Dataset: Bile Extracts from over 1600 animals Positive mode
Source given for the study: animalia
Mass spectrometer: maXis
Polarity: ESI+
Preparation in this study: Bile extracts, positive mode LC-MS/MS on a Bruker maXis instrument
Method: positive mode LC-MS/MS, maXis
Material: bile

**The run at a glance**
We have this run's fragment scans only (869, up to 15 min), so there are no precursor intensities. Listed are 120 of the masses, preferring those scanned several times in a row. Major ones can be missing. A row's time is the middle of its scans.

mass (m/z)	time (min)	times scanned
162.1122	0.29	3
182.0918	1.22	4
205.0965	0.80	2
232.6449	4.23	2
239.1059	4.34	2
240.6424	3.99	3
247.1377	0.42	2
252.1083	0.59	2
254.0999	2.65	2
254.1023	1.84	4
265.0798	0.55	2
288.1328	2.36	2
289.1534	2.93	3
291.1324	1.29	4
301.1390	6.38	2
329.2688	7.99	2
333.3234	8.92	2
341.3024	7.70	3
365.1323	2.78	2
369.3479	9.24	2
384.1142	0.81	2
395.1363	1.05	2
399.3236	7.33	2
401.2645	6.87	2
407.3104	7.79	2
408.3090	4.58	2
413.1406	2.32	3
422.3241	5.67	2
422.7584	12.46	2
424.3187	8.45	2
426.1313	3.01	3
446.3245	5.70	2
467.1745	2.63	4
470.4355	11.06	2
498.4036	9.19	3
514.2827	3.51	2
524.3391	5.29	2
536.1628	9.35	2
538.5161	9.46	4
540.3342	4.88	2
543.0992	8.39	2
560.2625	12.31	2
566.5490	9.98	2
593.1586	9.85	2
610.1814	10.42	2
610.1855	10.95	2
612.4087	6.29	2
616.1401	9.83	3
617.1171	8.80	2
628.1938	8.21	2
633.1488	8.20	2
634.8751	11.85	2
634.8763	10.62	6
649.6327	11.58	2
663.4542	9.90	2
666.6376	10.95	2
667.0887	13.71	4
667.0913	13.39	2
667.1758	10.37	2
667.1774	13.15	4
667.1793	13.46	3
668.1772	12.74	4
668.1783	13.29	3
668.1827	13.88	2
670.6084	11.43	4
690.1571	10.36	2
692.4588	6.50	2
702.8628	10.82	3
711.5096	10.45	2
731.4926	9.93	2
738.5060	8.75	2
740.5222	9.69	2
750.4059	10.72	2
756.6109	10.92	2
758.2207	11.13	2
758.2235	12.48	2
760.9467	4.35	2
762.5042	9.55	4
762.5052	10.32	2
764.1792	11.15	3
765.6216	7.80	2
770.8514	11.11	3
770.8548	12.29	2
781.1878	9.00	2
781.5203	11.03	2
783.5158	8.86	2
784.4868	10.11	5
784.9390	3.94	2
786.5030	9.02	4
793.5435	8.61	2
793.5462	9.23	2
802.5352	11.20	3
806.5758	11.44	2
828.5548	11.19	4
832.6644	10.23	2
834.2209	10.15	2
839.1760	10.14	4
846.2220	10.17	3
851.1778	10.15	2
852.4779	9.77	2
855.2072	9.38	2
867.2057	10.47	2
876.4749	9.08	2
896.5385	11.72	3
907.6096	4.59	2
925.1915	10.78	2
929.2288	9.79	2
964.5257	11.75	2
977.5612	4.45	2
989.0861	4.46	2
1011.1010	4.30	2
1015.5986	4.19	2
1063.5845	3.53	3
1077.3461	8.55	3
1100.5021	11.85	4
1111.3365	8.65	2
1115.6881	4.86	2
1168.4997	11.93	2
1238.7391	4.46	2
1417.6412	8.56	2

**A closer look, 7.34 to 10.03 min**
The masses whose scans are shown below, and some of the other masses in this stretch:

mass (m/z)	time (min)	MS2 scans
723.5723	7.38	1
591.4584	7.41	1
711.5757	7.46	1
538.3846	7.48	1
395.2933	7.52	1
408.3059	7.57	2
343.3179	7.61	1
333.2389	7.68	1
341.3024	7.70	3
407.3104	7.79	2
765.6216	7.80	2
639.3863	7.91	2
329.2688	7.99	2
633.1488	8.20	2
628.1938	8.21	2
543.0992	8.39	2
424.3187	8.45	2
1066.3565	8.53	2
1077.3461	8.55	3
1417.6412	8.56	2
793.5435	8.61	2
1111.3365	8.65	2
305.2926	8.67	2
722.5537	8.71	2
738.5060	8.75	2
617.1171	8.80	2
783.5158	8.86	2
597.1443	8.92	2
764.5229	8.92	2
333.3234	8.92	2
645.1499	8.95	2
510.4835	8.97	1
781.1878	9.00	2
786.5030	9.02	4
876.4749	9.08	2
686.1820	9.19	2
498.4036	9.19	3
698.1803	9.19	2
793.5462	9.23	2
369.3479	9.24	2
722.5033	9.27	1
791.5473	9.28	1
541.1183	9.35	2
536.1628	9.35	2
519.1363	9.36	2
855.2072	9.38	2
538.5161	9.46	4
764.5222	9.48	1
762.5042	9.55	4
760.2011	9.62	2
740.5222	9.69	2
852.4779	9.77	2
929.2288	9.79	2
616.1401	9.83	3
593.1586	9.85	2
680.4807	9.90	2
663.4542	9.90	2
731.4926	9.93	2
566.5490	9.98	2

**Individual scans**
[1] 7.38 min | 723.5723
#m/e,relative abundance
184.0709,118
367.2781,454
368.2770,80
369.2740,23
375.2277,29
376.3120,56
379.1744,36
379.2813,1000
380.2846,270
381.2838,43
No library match. Candidate ion formulas, none certain: C38H79N2O10+ 0.11.

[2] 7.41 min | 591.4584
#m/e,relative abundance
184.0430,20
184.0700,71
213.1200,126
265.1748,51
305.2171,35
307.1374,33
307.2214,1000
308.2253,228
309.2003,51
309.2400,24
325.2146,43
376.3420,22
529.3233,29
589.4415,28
Tentative composition C34H64NaO6+. (p = 0.58).
Fragment ions: 265.1748 C14H26NaO3+; 307.2214 C17H32NaO3+; 309.2003 C16H30NaO4+

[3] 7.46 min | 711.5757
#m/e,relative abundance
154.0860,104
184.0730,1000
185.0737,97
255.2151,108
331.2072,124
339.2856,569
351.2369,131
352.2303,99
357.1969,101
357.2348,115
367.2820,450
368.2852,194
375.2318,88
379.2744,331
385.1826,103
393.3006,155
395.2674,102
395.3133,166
Tentatively the lipid SM 36:2;O2 (C41H81N2O6P, [M+H-H2O]+). (p = 0.57).
Fragment ions: 154.0860 C8H12NO2+; 184.0730 C5H15NO4P+; 351.2369 C16H36N2O4P+

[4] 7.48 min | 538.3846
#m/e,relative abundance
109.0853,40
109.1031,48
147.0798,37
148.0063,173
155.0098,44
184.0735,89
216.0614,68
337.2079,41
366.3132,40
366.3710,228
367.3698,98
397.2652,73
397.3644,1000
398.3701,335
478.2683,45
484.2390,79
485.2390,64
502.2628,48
Composition C27H57NO7P+; not identified further. (p = 0.97). Likely class: Glycerophospholipids.
Fragment ions: 155.0098 C3H8O5P+; 216.0614 C5H15NO6P+; 366.3132 C19H45NO3P+; 366.3710 C24H48NO+; 397.3644 C25H49O3+

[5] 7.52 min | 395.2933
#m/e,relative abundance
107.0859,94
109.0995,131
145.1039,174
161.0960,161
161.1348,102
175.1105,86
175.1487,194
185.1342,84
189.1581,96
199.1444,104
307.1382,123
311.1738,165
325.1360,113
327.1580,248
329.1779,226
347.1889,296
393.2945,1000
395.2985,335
Tentative composition C27H39O2+. Much of the strong signal is not assigned to this ion.

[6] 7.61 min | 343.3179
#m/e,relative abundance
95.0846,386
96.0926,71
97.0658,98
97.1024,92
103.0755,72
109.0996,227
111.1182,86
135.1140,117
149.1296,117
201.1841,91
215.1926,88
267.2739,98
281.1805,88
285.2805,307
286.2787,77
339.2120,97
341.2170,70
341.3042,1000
Tentative composition C21H43O3+.

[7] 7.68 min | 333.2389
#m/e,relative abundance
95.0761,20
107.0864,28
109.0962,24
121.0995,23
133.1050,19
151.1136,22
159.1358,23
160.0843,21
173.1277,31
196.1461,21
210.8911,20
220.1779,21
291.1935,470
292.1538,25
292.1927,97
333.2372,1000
S-Methoprene, COC(C)(C)CCCC(C)CC=CC(C)=CC(=O)OC(C)C or a close isomer (C19H34O3, [M+Na]+). (p = 1.00).
Fragment ions: 121.0995 C9H13+; 291.1935 C16H28NaO3+ loss of C3H6; 333.2372 C19H34NaO3+ (precursor)
Possible structures for C19H34O3 [M+Na]+ (probability): S-Methoprene, COC(C)(C)CCCC(C)CC=CC(C)=CC(=O)OC(C)C: 42%; COC(CCC(C)CC=CC(C)=CC(=O)OC(C)C)C(C)C: 11%; CC(C=CCC(C)CCCC(C)(C)CO)=CC(=O)OC(C)C: 3%; other: 44%

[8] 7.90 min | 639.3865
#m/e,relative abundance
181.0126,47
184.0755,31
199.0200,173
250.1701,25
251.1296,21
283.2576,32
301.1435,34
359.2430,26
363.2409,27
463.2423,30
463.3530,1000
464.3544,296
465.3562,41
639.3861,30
Tentative composition C36H56NaO8+. (p = 0.78).
Fragment ions: 181.0126 C8H5O5+; 199.0200 C6H8NaO6+; 463.3530 C30H48NaO2+; 639.3861 C36H56NaO8+ (precursor)

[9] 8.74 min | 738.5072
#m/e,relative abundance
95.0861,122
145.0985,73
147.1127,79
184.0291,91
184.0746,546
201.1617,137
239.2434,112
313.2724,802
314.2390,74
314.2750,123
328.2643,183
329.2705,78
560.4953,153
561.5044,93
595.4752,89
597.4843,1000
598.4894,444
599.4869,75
Composition C41H73NO8P+; not identified further. (p = 1.00). Likely class: Glycerophospholipids.
Fragment ions: 95.0861 C7H11+; 201.1617 C15H21+; 313.2724 C19H37O3+; 597.4843 C39H65O4+

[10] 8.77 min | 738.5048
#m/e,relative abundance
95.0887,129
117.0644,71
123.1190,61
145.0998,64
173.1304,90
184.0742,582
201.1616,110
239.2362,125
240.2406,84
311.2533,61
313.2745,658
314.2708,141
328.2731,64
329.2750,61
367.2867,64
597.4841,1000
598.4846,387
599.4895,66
Composition C41H73NO8P+; not identified further. (p = 1.00).
Fragment ions: 145.0998 C11H13+; 201.1616 C15H21+; 239.2362 C16H31O+; 313.2745 C22H35N+•; 597.4841 C39H65O4+

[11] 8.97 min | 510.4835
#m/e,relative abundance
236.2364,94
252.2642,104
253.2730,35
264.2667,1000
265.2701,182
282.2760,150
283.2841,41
C32H63NO3, seen as [M+H]+: Cer 18:1;O2/14:0.
Fragment ions: 264.2667 C18H34N+; 282.2760 C18H36NO+

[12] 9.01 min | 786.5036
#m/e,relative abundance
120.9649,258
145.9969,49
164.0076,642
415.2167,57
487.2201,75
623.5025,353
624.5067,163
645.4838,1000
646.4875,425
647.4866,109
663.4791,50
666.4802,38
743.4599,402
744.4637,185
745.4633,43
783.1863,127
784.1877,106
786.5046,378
C43H74NNaO8P+; most likely C43H74NO8P as [M+Na]+. No structure assigned. (p = 0.95).
Fragment ions: 145.9969 C2H6NNaO3P+; 164.0076 C2H8NNaO4P+; 487.2201 C25H37NaO6P+; 743.4599 C41H69NaO8P+ loss of C2H5N; 786.5046 C43H74NNaO8P+ (precursor)

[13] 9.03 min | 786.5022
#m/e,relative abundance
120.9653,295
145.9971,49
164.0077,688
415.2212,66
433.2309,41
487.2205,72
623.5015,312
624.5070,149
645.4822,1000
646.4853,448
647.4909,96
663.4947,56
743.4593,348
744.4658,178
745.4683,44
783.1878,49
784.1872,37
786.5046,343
C43H74NNaO8P+; most likely C43H74NO8P as [M+Na]+. No structure assigned. (p = 0.96).
Fragment ions: 145.9971 C2H6NNaO3P+; 164.0077 C2H8NNaO4P+; 487.2205 C25H37NaO6P+; 743.4593 C41H69NaO8P+ loss of C2H5N; 744.4658 C41H70NaO8P+•; 786.5046 C43H74NNaO8P+ (precursor)

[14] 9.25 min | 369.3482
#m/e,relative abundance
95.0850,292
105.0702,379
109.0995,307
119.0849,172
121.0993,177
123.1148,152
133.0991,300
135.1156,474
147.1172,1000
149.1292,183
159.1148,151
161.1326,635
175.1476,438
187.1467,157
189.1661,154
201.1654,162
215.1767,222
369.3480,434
Composition C27H45+; not identified further. (p = 1.00).
Fragment ions: 95.0850 C7H11+; 105.0702 C8H9+; 119.0849 C9H11+; 135.1156 C10H15+; 147.1172 C11H15+; 161.1326 C12H17+; 175.1476 C13H19+; 187.1467 C14H19+; 369.3480 C27H45+ (precursor)

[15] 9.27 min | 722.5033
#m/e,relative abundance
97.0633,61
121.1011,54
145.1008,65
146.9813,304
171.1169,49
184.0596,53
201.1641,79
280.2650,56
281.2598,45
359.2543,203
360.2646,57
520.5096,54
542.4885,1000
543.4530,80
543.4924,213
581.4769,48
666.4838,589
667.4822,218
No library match. No formula scored well. By mass alone: 145.1008 C11H13+, 121.1011 C9H13+.

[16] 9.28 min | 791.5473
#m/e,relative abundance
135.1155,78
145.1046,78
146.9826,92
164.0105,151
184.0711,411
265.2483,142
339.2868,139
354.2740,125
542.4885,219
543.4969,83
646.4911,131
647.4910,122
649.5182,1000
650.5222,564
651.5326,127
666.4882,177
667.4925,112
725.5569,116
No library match. No formula scored well. By mass alone: 135.1155 C10H15+.

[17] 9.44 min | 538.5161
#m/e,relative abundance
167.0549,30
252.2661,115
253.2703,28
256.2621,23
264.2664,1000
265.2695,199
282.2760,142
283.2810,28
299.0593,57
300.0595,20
The fragments point to ceramide: Cer 18:1;O2/16:0, C34H67NO3, [M+H]+.
Fragment ions: 252.2661 C17H34N+; 264.2664 C18H34N+; 282.2760 C18H36NO+

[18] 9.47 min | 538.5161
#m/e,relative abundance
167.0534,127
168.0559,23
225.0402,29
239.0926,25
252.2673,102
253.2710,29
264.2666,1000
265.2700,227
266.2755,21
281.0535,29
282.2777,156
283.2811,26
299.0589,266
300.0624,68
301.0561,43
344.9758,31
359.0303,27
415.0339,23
Lipid: Cer 18:1;O2/16:0 (C34H67NO3, [M+H]+).
Fragment ions: 252.2673 C17H34N+; 264.2666 C18H34N+; 282.2777 C18H36NO+

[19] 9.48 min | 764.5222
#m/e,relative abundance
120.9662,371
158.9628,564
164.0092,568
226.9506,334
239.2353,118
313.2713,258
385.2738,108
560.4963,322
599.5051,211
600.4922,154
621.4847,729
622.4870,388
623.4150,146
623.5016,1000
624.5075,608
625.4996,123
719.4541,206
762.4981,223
[M+H]+ of PE 38:6, C43H74NO8P (rule-based lipid annotation).
Fragment ions: 164.0092 C4H7NO4P+; 239.2353 C16H31O+; 313.2713 C19H37O3+; 385.2738 C25H37O3+; 623.5016 C41H67O4+; 624.5075 C37H71NO4P+

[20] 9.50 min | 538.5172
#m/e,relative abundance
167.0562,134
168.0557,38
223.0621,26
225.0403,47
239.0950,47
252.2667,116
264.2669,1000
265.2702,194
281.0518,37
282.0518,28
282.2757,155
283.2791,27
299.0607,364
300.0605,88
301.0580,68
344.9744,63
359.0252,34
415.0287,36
ceramide; Cer 18:1;O2/16:0; C34H67NO3; [M+H]+.
Fragment ions: 252.2667 C17H34N+; 264.2669 C18H34N+; 282.2757 C18H36NO+

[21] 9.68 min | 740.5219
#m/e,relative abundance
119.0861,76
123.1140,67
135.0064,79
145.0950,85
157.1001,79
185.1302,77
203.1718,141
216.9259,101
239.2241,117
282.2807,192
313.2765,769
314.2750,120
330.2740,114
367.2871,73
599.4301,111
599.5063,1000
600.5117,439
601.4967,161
Fragments are those of a phosphatidylethanolamine. Mass fits PE 36:4, C41H74NO8P, as [M+H]+.
Fragment ions: 119.0861 C9H11+; 157.1001 C12H13+; 313.2765 C22H35N+•; 599.4301 C33H62NO6P+•

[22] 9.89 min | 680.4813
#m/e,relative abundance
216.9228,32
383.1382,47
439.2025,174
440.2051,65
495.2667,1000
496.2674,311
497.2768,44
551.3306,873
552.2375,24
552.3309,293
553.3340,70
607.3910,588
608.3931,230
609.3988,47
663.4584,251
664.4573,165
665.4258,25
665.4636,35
[M+NH4]+ of C42H63O4P, probably Tris(2,4-di-tert-butylphenyl)phosphate, CC(C)(C)c1ccc(OP(=O)(Oc2ccc(C(C)(C)C)cc2C(C)(C)C)Oc2ccc(C(C)(C)C)cc2C(C)(C)C)c(C(C)(C)C)c1. (p = 0.80). Likely class: Organic phosphoric acids and derivatives.
Fragment ions: 383.1382 C22H24O4P+; 439.2025 C26H32O4P+; 495.2667 C30H40O4P+; 497.2768 C30H42O4P+; 607.3910 C38H56O4P+ loss of C4H11N; 664.4573 C42H65O4P+•
Possible structures for C42H63O4P [M+NH4]+ (probability): Tris(2,4-di-tert-butylphenyl)phosphate, CC(C)(C)c1ccc(OP(=O)(Oc2ccc(C(C)(C)C)cc2C(C)(C)C)Oc2ccc(C(C)(C)C)cc2C(C)(C)C)c(C(C)(C)C)c1: 80%; other: 20%

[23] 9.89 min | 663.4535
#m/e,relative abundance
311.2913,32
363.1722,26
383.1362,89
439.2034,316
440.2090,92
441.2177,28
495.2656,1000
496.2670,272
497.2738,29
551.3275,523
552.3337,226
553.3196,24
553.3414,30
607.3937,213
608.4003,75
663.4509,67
Comes out with scan 22, and the two masses fit one molecule, C42H63O4P, as [M+NH4]+ there and [M+H]+ here. [M+H]+ of Tris(2,4-di-tert-butylphenyl)phosphate (C42H63O4P); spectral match. CC(C)(C)c1ccc(OP(=O)(Oc2ccc(C(C)(C)C)cc2C(C)(C)C)Oc2ccc(C(C)(C)C)cc2C(C)(C)C)c(C(C)(C)C)c1.
Fragment ions: 383.1362 C22H24O4P+; 439.2034 C26H32O4P+; 495.2656 C30H40O4P+; 551.3275 C34H48O4P+; 663.4509 C42H64O4P+ (precursor)

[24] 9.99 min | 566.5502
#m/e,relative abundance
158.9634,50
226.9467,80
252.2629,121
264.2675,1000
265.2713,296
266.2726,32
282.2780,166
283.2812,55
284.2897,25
Lipid: Cer 18:1;O2/18:0 (C36H71NO3, [M+H]+).
Fragment ions: 264.2675 C18H34N+; 282.2780 C18H36NO+

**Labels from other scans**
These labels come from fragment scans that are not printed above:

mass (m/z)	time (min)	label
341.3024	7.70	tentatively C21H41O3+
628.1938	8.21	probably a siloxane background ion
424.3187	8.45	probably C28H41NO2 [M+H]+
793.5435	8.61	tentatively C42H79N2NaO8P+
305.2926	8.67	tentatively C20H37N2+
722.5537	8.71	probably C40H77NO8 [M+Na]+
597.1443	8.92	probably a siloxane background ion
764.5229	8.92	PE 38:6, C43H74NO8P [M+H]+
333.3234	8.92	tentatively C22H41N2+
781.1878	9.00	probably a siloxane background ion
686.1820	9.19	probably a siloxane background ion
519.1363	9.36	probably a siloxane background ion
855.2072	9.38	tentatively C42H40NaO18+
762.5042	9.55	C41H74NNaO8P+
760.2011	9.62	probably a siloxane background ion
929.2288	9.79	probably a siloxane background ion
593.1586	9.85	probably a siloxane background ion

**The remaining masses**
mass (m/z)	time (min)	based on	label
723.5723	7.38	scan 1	unknown
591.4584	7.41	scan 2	tentatively C34H64NaO6+
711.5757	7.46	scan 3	tentatively SM 36:2;O2, C41H81N2O6P [M+H-H2O]+
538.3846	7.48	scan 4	C27H57NO7P+
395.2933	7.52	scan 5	tentatively C27H39O2+ (the spectrum may be mixed)
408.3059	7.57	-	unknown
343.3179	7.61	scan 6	tentatively C21H43O3+
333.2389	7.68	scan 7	S-Methoprene or an isomer, C19H34O3 [M+Na]+
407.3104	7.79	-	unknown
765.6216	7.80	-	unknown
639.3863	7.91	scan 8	tentatively C36H56NaO8+
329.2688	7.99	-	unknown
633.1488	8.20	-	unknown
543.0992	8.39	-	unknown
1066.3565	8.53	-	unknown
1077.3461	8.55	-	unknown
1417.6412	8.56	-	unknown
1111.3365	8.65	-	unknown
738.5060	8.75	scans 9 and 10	C41H73NO8P+
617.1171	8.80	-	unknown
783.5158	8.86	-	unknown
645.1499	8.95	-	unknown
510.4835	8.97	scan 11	putatively Cer 18:1;O2/14:0, C32H63NO3 [M+H]+
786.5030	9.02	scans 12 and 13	probably C43H74NO8P [M+Na]+
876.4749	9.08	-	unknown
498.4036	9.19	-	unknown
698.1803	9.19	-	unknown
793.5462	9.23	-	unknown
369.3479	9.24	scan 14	C27H45+
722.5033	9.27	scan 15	unknown
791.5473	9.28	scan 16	unknown
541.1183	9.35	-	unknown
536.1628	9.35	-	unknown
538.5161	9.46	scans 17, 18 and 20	Cer 18:1;O2/16:0, C34H67NO3 [M+H]+
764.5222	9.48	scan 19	PE 38:6, C43H74NO8P [M+H]+
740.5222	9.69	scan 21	PE 36:4, C41H74NO8P [M+H]+
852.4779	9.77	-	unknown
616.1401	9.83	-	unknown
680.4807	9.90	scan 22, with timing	probably [M+NH4]+ of the molecule that gives 663.4542 (putatively Tris(2,4-di-tert-butylphenyl)phosphate), usually a lab contaminant
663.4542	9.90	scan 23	putatively Tris(2,4-di-tert-butylphenyl)phosphate, C42H63O4P [M+H]+, usually a lab contaminant
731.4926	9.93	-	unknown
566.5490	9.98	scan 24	Cer 18:1;O2/18:0, C36H71NO3 [M+H]+

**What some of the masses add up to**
- At 9.90 min, 2 masses probably come from one molecule, putatively Tris(2,4-di-tert-butylphenyl)phosphate (C42H63O4P), usually a lab contaminant: 663.4542 [M+H]+ and 680.4807 [M+NH4]+.